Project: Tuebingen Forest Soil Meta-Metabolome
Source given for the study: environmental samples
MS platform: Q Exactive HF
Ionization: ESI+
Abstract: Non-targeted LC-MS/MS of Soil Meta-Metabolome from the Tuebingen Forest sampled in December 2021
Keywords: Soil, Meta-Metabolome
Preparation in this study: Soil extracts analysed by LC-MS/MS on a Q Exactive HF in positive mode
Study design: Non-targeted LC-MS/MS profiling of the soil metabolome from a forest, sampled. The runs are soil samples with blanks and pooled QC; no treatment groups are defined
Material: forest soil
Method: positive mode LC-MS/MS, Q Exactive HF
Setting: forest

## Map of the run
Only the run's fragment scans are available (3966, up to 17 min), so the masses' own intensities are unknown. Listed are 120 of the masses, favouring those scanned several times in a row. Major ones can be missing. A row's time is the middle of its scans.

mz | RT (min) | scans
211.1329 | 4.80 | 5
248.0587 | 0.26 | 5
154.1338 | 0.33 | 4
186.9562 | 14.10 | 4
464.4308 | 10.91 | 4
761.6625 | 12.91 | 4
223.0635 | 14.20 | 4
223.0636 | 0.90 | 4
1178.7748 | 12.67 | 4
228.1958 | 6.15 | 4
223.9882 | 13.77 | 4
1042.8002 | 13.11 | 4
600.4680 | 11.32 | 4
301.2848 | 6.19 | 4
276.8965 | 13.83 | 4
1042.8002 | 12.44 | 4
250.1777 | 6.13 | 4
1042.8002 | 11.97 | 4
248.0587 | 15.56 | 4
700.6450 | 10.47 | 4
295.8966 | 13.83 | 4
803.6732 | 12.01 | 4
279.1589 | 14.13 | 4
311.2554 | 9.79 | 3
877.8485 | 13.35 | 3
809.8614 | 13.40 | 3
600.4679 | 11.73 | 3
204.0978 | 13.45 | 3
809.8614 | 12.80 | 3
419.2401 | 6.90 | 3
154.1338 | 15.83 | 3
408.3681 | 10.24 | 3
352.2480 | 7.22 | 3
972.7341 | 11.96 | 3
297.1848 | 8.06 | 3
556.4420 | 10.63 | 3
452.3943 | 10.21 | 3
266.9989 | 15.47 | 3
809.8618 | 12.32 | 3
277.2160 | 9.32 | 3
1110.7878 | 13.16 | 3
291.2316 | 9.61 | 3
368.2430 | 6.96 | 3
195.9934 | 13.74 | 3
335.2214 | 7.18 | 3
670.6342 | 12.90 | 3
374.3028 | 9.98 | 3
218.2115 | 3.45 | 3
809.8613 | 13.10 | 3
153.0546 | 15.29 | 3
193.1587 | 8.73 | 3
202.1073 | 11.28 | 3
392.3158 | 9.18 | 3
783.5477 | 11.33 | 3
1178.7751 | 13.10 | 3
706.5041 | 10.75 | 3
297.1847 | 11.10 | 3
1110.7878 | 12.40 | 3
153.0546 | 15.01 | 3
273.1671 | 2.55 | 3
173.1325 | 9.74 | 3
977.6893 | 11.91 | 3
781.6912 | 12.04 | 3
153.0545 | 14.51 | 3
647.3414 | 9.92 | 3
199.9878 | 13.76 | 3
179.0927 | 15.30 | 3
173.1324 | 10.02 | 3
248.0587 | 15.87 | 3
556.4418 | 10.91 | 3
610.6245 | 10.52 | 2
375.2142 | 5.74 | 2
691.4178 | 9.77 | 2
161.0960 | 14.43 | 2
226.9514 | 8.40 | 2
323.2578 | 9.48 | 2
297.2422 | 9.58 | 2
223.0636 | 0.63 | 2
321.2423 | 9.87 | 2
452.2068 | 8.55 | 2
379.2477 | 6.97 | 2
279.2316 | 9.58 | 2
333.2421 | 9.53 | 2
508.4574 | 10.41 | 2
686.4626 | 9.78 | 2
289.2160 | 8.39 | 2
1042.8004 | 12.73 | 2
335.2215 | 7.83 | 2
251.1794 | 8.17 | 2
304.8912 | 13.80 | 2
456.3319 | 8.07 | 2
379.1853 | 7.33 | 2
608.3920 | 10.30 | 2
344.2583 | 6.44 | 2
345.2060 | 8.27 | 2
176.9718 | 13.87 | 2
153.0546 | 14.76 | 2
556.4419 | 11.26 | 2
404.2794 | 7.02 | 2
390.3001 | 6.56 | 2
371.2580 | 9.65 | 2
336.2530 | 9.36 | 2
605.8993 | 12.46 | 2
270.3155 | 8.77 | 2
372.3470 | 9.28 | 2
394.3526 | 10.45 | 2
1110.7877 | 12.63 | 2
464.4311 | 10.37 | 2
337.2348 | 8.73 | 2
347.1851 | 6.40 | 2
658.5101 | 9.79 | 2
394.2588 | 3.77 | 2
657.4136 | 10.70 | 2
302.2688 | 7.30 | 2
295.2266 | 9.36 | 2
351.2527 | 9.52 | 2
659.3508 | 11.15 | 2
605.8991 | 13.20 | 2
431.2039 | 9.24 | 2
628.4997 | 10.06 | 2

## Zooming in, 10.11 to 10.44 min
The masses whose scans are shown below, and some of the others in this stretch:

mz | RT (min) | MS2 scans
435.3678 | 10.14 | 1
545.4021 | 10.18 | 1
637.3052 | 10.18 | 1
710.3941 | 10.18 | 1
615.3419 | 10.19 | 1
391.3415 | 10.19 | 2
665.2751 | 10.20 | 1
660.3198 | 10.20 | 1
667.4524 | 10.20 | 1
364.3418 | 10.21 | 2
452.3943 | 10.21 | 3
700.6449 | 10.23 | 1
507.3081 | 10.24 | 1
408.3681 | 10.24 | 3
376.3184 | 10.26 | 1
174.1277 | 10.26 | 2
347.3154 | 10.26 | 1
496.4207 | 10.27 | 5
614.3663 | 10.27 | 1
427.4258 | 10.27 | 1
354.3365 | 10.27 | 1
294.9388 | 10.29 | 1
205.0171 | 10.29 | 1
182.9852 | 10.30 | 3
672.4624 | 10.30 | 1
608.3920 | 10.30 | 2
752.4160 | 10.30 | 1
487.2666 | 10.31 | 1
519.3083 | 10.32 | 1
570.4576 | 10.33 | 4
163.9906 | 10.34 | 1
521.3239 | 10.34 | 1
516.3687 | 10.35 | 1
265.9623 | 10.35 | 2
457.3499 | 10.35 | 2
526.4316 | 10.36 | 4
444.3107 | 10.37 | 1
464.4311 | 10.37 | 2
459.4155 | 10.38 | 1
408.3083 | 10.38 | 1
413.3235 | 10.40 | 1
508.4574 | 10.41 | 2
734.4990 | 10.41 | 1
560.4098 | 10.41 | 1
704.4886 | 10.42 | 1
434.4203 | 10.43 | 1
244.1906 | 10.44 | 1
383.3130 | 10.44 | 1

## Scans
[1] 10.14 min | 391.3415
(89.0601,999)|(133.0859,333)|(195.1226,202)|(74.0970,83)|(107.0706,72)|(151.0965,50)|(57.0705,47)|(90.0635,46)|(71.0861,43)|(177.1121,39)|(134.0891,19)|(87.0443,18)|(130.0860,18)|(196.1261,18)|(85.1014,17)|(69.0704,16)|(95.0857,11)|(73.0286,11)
[M+H]+ of C22H46O5; probably 2-[2-[2-(2-tetradecoxyethoxy)ethoxy]ethoxy]ethanol, CCCCCCCCCCCCCCOCCOCCOCCOCCO or a near isomer. (p = 0.71). Likely class: Organooxygen compounds.
Peak assignments: 195.1226: C8H19O5+ | 151.0965: C6H15O4+ | 107.0706: C4H11O3+ | 71.0861: C5H11+ | 57.0705: C4H9+

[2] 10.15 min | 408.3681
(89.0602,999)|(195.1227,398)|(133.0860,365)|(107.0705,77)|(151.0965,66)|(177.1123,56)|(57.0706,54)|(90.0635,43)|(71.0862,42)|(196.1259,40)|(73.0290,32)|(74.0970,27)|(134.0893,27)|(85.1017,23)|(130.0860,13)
Elutes with scan 1, and together they fit one molecule, C22H46O5, as [M+H]+ there and [M+NH4]+ here. Tentatively 2-[2-[2-(2-tetradecoxyethoxy)ethoxy]ethoxy]ethanol, CCCCCCCCCCCCCCOCCOCCOCCOCCO or a related isomer (C22H46O5, [M+NH4]+). (p = 0.64). Likely class: Organooxygen compounds.
Peak assignments: 195.1227: C8H19O5+ | 151.0965: C6H15O4+ | 107.0705: C4H11O3+ | 71.0862: C5H11+ | 57.0706: C4H9+

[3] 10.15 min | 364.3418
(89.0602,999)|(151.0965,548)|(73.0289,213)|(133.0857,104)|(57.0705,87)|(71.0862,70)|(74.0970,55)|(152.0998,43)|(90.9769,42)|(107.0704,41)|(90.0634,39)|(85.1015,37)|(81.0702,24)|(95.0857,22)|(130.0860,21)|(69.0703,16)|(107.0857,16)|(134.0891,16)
[M+NH4]+ of C20H42O4; probably 2-[2-(2-tetradecoxyethoxy)ethoxy]ethanol, CCCCCCCCCCCCCCOCCOCCOCCO or a near isomer. (p = 0.70).
Peak assignments: 151.0965: C6H15O4+ | 107.0704: C4H11O3+ | 73.0289: C3H5O2+ | 71.0862: C5H11+ | 57.0705: C4H9+

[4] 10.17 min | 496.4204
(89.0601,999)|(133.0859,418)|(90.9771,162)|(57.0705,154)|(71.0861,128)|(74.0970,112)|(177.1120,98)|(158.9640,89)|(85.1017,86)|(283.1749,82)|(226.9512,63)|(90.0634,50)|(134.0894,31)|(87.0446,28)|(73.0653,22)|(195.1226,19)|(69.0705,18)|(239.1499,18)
Tentatively 3,6,9,12,15,18-Hexaoxadotriacontan-1-ol, CCCCCCCCCCCCCCOCCOCCOCCOCCOCCOCCO or a related isomer (C26H54O7, [M+NH4]+). (p = 0.56).
Peak assignments: 283.1749: C12H27O7+ | 85.1017: C6H13+ | 71.0861: C5H11+ | 57.0705: C4H9+

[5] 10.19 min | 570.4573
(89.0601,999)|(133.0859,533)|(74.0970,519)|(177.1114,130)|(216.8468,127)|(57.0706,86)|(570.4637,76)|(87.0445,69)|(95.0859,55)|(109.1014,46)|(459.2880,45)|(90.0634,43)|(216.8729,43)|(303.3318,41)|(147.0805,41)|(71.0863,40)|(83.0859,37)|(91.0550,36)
Ion formula probably C29H64NO9+. (p = 0.83). Likely class: Organooxygen compounds.
Peak assignments: 570.4637: C29H64NO9+ (precursor) | 177.1114: C8H17O4+ | 147.0805: C10H11O+ | 133.0859: C6H13O3+ | 109.1014: C8H13+ | 95.0859: C7H11+ | 89.0601: C4H9O2+ | 87.0445: C4H7O2+ | 57.0706: C4H9+

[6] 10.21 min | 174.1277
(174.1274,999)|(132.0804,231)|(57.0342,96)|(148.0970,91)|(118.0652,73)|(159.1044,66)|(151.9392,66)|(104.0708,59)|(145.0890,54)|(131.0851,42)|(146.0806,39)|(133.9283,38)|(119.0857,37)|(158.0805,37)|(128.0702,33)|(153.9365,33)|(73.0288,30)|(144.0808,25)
C12H16N+; most likely C12H15N as [M+H]+. No structure assigned. (p = 0.77).
Peak assignments: 174.1274: C12H16N+ (precursor) | 159.1044: C11H13N+• | 145.0890: C10H11N+• | 144.0808: C10H10N+ loss of C2H6 | 132.0804: C9H10N+ loss of C3H6 | 131.0851: C10H11+ loss of C2H5N | 119.0857: C9H11+ loss of C3H5N | 118.0652: C8H8N+ loss of C4H8
Candidates for C12H15N [M+H]+, with the chance of each: 2,2,4-Trimethyl-1,2-dihydroquinoline, CC1=CC(C)(C)Nc2ccccc21, p=17% | something else, p=83%

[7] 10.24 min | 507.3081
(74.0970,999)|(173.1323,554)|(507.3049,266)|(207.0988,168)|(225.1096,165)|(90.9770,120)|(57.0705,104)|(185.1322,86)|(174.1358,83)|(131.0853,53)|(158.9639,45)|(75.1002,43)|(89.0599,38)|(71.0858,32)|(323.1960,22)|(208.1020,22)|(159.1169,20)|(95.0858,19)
By mass alone: 173.1323 C13H17+, 131.0853 C10H11+, 74.0970 C4H12N+. Formula: undetermined. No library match.

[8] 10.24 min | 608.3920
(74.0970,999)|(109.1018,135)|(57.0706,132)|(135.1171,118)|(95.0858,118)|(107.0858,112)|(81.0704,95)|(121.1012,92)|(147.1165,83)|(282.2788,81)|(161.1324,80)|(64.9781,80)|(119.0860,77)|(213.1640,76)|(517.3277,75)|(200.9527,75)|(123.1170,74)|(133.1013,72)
Ion formula probably C35H55NNaO6+. Another ion of the same compound would help confirm this. (p = 0.61).
Peak assignments: 282.2788: C18H36NO+ | 213.1640: C16H21+ | 161.1324: C12H17+ | 147.1165: C11H15+ | 135.1171: C10H15+ | 133.1013: C10H13+ | 123.1170: C9H15+ | 121.1012: C9H13+ | 119.0860: C9H11+ | 109.1018: C8H13+ | 107.0858: C8H11+ | 95.0858: C7H11+ | 81.0704: C6H9+ | 74.0970: C4H12N+ | 57.0706: C4H9+

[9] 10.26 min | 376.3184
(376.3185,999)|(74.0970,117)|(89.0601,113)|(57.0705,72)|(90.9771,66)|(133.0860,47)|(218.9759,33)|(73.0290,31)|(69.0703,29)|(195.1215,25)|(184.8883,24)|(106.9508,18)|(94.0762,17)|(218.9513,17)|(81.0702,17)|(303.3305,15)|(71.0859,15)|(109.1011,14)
Ion formula probably C22H43NNaO2+. Another ion of the same compound would help confirm this. (p = 0.69).
Peak assignments: 376.3185: C22H43NNaO2+ (precursor) | 109.1011: C8H13+ | 81.0702: C6H9+ | 74.0970: C4H12N+ | 73.0290: C3H5O2+ | 71.0859: C5H11+ | 69.0703: C5H9+ | 57.0705: C4H9+

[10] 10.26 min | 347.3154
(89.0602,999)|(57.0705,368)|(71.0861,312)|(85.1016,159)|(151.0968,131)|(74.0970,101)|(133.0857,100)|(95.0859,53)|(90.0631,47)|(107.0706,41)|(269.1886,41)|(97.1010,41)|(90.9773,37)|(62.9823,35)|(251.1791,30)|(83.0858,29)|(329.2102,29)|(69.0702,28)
Elutes with scan 3, and the two masses fit one molecule, C20H42O4, as [M+NH4]+ there and [M+H]+ here. Tentatively 2-[2-(2-tetradecoxyethoxy)ethoxy]ethanol, CCCCCCCCCCCCCCOCCOCCOCCO or a related isomer (C20H42O4, [M+H]+). (p = 0.69).
Peak assignments: 151.0968: C6H15O4+ | 107.0706: C4H11O3+ | 97.1010: C7H13+ | 95.0859: C7H11+ | 85.1016: C6H13+ | 71.0861: C5H11+ | 57.0705: C4H9+

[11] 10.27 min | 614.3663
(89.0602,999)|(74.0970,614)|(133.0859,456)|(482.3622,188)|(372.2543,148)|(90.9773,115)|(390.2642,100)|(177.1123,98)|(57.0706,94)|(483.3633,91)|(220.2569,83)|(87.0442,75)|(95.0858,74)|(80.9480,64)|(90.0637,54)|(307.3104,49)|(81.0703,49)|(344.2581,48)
By mass alone: 133.0859 C6H13O3+, 95.0858 C7H11+, 89.0602 C4H9O2+, 87.0442 C4H7O2+, 74.0970 C4H12N+. Formula: undetermined. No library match.

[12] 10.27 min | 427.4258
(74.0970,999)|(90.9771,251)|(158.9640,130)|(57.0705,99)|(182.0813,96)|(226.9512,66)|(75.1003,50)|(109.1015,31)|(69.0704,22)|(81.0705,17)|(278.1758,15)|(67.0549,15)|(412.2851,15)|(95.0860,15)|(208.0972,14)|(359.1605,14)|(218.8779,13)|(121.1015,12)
By mass alone: 74.0970 C4H12N+. Formula candidates: C26H55N2O2+ 0.26. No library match.

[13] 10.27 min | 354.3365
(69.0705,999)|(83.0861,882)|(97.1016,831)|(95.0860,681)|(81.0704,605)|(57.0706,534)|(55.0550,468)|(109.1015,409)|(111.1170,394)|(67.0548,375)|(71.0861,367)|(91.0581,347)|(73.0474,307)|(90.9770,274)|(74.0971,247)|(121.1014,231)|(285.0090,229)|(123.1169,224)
The ion is C22H44NO2+. (p = 1.00).
Peak assignments: 123.1169: C9H15+ | 121.1014: C9H13+ | 111.1170: C8H15+ | 109.1015: C8H13+ | 97.1016: C7H13+ | 95.0860: C7H11+ | 83.0861: C6H11+ | 81.0704: C6H9+ | 74.0971: C4H12N+ | 71.0861: C5H11+ | 69.0705: C5H9+ | 67.0548: C5H7+ | 57.0706: C4H9+ | 55.0550: C4H7+

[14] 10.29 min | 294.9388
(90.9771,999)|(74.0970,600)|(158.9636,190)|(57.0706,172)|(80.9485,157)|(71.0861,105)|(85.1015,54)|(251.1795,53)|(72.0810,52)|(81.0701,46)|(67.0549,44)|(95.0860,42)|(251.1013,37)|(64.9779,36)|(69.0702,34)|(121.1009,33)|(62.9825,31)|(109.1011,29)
Reads as salt cluster ion. (p = 0.80)

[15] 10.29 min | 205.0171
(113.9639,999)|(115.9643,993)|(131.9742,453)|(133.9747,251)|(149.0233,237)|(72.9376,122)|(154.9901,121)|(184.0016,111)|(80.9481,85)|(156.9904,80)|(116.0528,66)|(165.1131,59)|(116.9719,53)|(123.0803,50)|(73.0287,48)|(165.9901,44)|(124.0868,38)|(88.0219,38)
Reads as inorganic or metal-containing ion. (p = 0.80)

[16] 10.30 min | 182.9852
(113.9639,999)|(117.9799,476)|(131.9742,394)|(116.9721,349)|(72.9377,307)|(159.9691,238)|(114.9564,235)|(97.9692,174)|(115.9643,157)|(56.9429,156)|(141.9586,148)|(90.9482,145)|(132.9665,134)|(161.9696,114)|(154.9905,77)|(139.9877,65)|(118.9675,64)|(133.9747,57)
Reads as inorganic or metal-containing ion. (p = 0.80)

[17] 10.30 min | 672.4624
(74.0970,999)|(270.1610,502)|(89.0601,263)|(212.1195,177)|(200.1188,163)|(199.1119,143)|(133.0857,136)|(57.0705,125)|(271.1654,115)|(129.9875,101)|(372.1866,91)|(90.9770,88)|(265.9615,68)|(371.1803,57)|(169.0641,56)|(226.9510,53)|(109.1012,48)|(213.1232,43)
By mass alone: 133.0857 C6H13O3+, 89.0601 C4H9O2+, 74.0970 C4H12N+. Formula: undetermined. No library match.

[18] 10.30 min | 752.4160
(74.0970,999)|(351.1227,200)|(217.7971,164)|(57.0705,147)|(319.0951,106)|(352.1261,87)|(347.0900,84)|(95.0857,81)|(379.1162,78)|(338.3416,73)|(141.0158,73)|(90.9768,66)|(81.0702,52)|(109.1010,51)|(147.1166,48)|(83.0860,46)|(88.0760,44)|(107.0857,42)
By mass alone: 109.1010 C8H13+, 95.0857 C7H11+, 81.0702 C6H9+, 74.0970 C4H12N+. Formula: undetermined. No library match.

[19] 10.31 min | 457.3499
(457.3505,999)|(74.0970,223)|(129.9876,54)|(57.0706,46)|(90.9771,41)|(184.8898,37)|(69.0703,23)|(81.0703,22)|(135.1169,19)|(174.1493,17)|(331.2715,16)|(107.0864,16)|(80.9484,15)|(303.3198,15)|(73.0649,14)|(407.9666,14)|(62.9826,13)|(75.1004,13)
The ion is C24H50NaO6+. Another ion of the same compound would help confirm this.

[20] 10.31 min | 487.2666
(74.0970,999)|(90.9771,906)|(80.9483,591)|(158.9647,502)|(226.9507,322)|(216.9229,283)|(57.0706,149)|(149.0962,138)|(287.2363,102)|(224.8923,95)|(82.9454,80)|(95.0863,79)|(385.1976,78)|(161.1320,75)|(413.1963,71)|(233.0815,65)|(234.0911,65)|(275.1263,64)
By mass alone: 149.0962 C10H13O+, 74.0970 C4H12N+. Formula: undetermined. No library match.

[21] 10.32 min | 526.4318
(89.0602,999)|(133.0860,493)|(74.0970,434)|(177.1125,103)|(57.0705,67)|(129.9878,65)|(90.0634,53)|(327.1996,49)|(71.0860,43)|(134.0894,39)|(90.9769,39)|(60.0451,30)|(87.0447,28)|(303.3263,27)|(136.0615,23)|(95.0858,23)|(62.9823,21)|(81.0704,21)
Ion formula probably C27H60NO8+. (p = 0.62).
Peak assignments: 71.0860: C5H11+ | 57.0705: C4H9+

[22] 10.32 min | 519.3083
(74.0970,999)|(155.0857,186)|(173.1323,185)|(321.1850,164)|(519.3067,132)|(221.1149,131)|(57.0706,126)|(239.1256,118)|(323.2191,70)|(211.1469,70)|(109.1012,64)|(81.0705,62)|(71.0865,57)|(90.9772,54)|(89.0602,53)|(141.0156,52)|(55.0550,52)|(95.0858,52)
Ion formula probably C31H44NaO5+. Another ion of the same compound would help confirm this.

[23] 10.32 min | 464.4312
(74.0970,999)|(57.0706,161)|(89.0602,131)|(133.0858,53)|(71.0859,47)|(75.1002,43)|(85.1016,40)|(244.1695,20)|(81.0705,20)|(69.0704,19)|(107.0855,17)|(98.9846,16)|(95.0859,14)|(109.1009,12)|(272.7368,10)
By mass alone: 133.0858 C6H13O3+, 89.0602 C4H9O2+, 74.0970 C4H12N+. Formula: undetermined. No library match.

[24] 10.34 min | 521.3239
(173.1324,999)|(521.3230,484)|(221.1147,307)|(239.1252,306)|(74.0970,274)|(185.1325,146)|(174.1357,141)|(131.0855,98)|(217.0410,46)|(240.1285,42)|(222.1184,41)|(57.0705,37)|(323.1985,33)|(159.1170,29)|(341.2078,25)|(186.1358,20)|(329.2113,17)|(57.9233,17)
C31H46NaO5+; most likely C31H46O5 as [M+Na]+. No structure assigned. Another ion of the same compound would help confirm this. (p = 0.70).
Peak assignments: 521.3230: C31H46NaO5+ (precursor) | 239.1252: C11H20NaO4+ | 221.1147: C11H18NaO3+ | 185.1325: C14H17+ | 173.1324: C13H17+ | 131.0855: C10H11+

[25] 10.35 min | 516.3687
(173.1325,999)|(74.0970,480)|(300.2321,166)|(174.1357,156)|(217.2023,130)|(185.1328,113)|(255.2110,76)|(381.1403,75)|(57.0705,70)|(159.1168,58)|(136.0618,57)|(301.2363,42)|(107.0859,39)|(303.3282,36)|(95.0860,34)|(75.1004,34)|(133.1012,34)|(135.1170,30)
Comes out with scan 24, and together they fit one molecule, C31H46O5, as [M+Na]+ there and [M+NH4]+ here. Without that clue: By mass alone: 173.1325 C13H17+, 159.1168 C12H15+, 136.0618 C5H6N5+. Formula: undetermined. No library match.

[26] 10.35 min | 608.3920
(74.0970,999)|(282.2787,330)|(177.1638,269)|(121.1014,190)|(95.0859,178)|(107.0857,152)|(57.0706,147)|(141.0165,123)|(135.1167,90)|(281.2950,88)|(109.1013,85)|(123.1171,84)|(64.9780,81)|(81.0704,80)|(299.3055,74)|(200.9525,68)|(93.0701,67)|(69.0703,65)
Ion formula probably C35H55NNaO6+. Another ion of the same compound would help confirm this. (p = 0.62).
Peak assignments: 282.2787: C18H36NO+ | 177.1638: C13H21+ | 141.0165: C4H6NaO4+ | 135.1167: C10H15+ | 123.1171: C9H15+ | 121.1014: C9H13+ | 109.1013: C8H13+ | 107.0857: C8H11+ | 95.0859: C7H11+ | 93.0701: C7H9+ | 81.0704: C6H9+ | 74.0970: C4H12N+ | 69.0703: C5H9+ | 57.0706: C4H9+

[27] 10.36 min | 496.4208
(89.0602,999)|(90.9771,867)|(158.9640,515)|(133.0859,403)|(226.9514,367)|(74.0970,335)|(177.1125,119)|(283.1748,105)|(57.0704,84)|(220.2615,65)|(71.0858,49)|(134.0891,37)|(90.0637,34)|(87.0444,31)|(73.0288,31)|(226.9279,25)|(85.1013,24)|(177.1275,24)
Ion formula probably C26H58NO7+. (p = 0.67). Likely class: Organooxygen compounds.
Peak assignments: 283.1748: C12H27O7+ | 71.0858: C5H11+ | 57.0704: C4H9+

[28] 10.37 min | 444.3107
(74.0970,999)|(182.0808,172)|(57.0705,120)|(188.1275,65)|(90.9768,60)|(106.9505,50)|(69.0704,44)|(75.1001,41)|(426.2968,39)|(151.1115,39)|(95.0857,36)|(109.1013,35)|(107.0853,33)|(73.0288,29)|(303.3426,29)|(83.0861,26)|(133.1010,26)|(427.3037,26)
C27H42NO4+; most likely C27H41NO4 as [M+H]+. No structure assigned. (p = 0.74).
Peak assignments: 188.1275: C9H18NO3+ | 182.0808: C9H12NO3+ | 74.0970: C4H12N+ | 69.0704: C5H9+ | 57.0705: C4H9+

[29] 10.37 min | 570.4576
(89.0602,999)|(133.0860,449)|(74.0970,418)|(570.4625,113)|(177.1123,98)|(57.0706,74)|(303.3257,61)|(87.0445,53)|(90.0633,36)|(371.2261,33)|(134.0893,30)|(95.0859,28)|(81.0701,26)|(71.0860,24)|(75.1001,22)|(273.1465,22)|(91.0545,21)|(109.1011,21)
Ion formula probably C29H64NO9+. (p = 0.83). Likely class: Organooxygen compounds.
Peak assignments: 570.4625: C29H64NO9+ (precursor) | 177.1123: C8H17O4+ | 133.0860: C6H13O3+ | 89.0602: C4H9O2+ | 87.0445: C4H7O2+ | 57.0706: C4H9+

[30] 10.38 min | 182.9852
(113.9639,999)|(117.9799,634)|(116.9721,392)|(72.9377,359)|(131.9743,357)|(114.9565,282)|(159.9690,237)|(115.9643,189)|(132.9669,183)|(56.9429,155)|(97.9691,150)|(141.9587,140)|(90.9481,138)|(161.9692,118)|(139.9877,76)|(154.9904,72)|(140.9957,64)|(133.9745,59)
Reads as inorganic or metal-containing ion. (p = 0.80)

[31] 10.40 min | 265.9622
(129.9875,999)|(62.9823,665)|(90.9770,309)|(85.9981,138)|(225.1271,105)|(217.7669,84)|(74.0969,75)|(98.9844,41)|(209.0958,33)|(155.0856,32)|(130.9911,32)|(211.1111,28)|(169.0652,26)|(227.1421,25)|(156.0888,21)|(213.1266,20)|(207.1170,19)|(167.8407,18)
Reads as inorganic or metal-containing ion. (p = 0.80)

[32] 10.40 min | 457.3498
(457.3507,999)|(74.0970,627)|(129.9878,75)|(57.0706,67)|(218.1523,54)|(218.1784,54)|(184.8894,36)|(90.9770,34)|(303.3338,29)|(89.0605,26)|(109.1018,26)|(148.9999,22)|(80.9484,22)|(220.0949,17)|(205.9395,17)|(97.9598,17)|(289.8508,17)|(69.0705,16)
The ion is C24H50NaO6+. Another ion of the same compound would help confirm this.

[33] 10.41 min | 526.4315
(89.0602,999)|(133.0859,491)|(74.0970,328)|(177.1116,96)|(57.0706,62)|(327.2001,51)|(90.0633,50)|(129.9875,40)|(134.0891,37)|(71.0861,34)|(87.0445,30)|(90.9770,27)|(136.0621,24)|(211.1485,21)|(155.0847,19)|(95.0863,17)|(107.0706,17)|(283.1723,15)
Ion formula probably C27H60NO8+. (p = 0.62). Likely class: Organooxygen compounds.
Peak assignments: 57.0706: C4H9+

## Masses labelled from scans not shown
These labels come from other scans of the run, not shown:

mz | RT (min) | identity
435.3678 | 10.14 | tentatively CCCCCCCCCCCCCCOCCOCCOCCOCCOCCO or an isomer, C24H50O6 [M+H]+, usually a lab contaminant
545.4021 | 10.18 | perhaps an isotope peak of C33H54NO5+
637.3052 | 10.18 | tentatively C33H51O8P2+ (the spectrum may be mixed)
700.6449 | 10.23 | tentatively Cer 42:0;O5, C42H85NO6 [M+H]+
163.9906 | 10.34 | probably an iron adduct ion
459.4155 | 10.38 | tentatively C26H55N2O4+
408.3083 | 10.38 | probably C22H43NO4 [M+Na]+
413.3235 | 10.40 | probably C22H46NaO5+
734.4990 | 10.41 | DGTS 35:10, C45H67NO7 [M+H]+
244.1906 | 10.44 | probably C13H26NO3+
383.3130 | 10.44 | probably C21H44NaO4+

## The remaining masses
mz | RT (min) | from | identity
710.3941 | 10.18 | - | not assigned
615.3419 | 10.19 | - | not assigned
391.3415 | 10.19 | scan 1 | likely 2-[2-[2-(2-tetradecoxyethoxy)ethoxy]ethoxy]ethanol or an isomer, C22H46O5 [M+H]+, usually a lab contaminant
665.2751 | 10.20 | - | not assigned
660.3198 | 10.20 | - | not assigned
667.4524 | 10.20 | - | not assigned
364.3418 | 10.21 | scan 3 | likely 2-[2-(2-tetradecoxyethoxy)ethoxy]ethanol or an isomer, C20H42O4 [M+NH4]+, usually a lab contaminant
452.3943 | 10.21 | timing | probably [M+NH4]+ of the molecule that gives 435.3678 (tentatively CCCCCCCCCCCCCCOCCOCCOCCOCCOCCO or an isomer), usually a lab contaminant
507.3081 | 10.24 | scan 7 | not assigned
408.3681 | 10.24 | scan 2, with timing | probably [M+NH4]+ of the molecule that gives 391.3415 (C22H46O5), usually a lab contaminant
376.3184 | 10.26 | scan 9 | tentatively C22H43NNaO2+
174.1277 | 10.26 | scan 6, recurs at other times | probably C12H15N [M+H]+ (perhaps background, or a peak's tail)
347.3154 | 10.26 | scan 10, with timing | probably [M+H]+ of the molecule that gives 364.3418 (likely 2-[2-(2-tetradecoxyethoxy)ethoxy]ethanol or an isomer), usually a lab contaminant
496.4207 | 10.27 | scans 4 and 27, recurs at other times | tentatively 3,6,9,12,15,18-Hexaoxadotriacontan-1-ol or an isomer, C26H54O7 [M+NH4]+, usually a lab contaminant (perhaps background, or a peak's tail)
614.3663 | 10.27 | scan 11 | not assigned
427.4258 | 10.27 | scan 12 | not assigned
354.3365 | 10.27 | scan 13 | C22H44NO2+
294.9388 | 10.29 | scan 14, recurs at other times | probably a salt cluster ion (perhaps background, or a peak's tail)
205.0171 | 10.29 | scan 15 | probably an inorganic or metal-containing ion
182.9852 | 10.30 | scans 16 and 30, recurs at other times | probably an inorganic or metal-containing ion (perhaps background, or a peak's tail)
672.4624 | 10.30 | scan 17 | not assigned
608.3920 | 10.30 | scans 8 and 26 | tentatively C35H55NNaO6+
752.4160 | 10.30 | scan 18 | not assigned
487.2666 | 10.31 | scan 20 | not assigned
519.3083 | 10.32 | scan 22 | tentatively C31H44NaO5+
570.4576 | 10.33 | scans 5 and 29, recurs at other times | tentatively C29H64NO9+ (perhaps background, or a peak's tail)
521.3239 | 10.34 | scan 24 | probably C31H46O5 [M+Na]+
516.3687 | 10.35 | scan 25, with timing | probably [M+NH4]+ of the molecule that gives 521.3239 (C31H46O5)
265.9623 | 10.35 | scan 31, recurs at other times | probably an inorganic or metal-containing ion (perhaps background, or a peak's tail)
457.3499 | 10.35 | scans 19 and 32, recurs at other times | probably C24H50NaO6+ (perhaps background, or a peak's tail)
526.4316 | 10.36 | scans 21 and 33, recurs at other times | tentatively C27H60NO8+ (perhaps background, or a peak's tail)
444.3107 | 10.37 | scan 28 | probably C27H41NO4 [M+H]+
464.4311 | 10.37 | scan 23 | not assigned
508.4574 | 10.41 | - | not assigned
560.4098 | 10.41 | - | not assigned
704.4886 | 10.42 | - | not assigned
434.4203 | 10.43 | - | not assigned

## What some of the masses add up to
- At 10.14 min, 2 masses probably come from one molecule, tentatively CCCCCCCCCCCCCCOCCOCCOCCOCCOCCO or an isomer (C24H50O6), usually a lab contaminant: 435.3678 [M+H]+ and 452.3943 [M+NH4]+.
- At 10.19 min, 2 masses probably come from one molecule, likely 2-[2-[2-(2-tetradecoxyethoxy)ethoxy]ethoxy]ethanol or an isomer (C22H46O5), usually a lab contaminant: 391.3415 [M+H]+ and 408.3681 [M+NH4]+.
- At 10.21 min, 2 masses probably come from one molecule, likely 2-[2-(2-tetradecoxyethoxy)ethoxy]ethanol or an isomer (C20H42O4), usually a lab contaminant: 364.3418 [M+NH4]+ and 347.3154 [M+H]+.
- At 10.34 min, 2 masses probably come from one molecule, C31H46O5: 521.3239 [M+Na]+ and 516.3687 [M+NH4]+.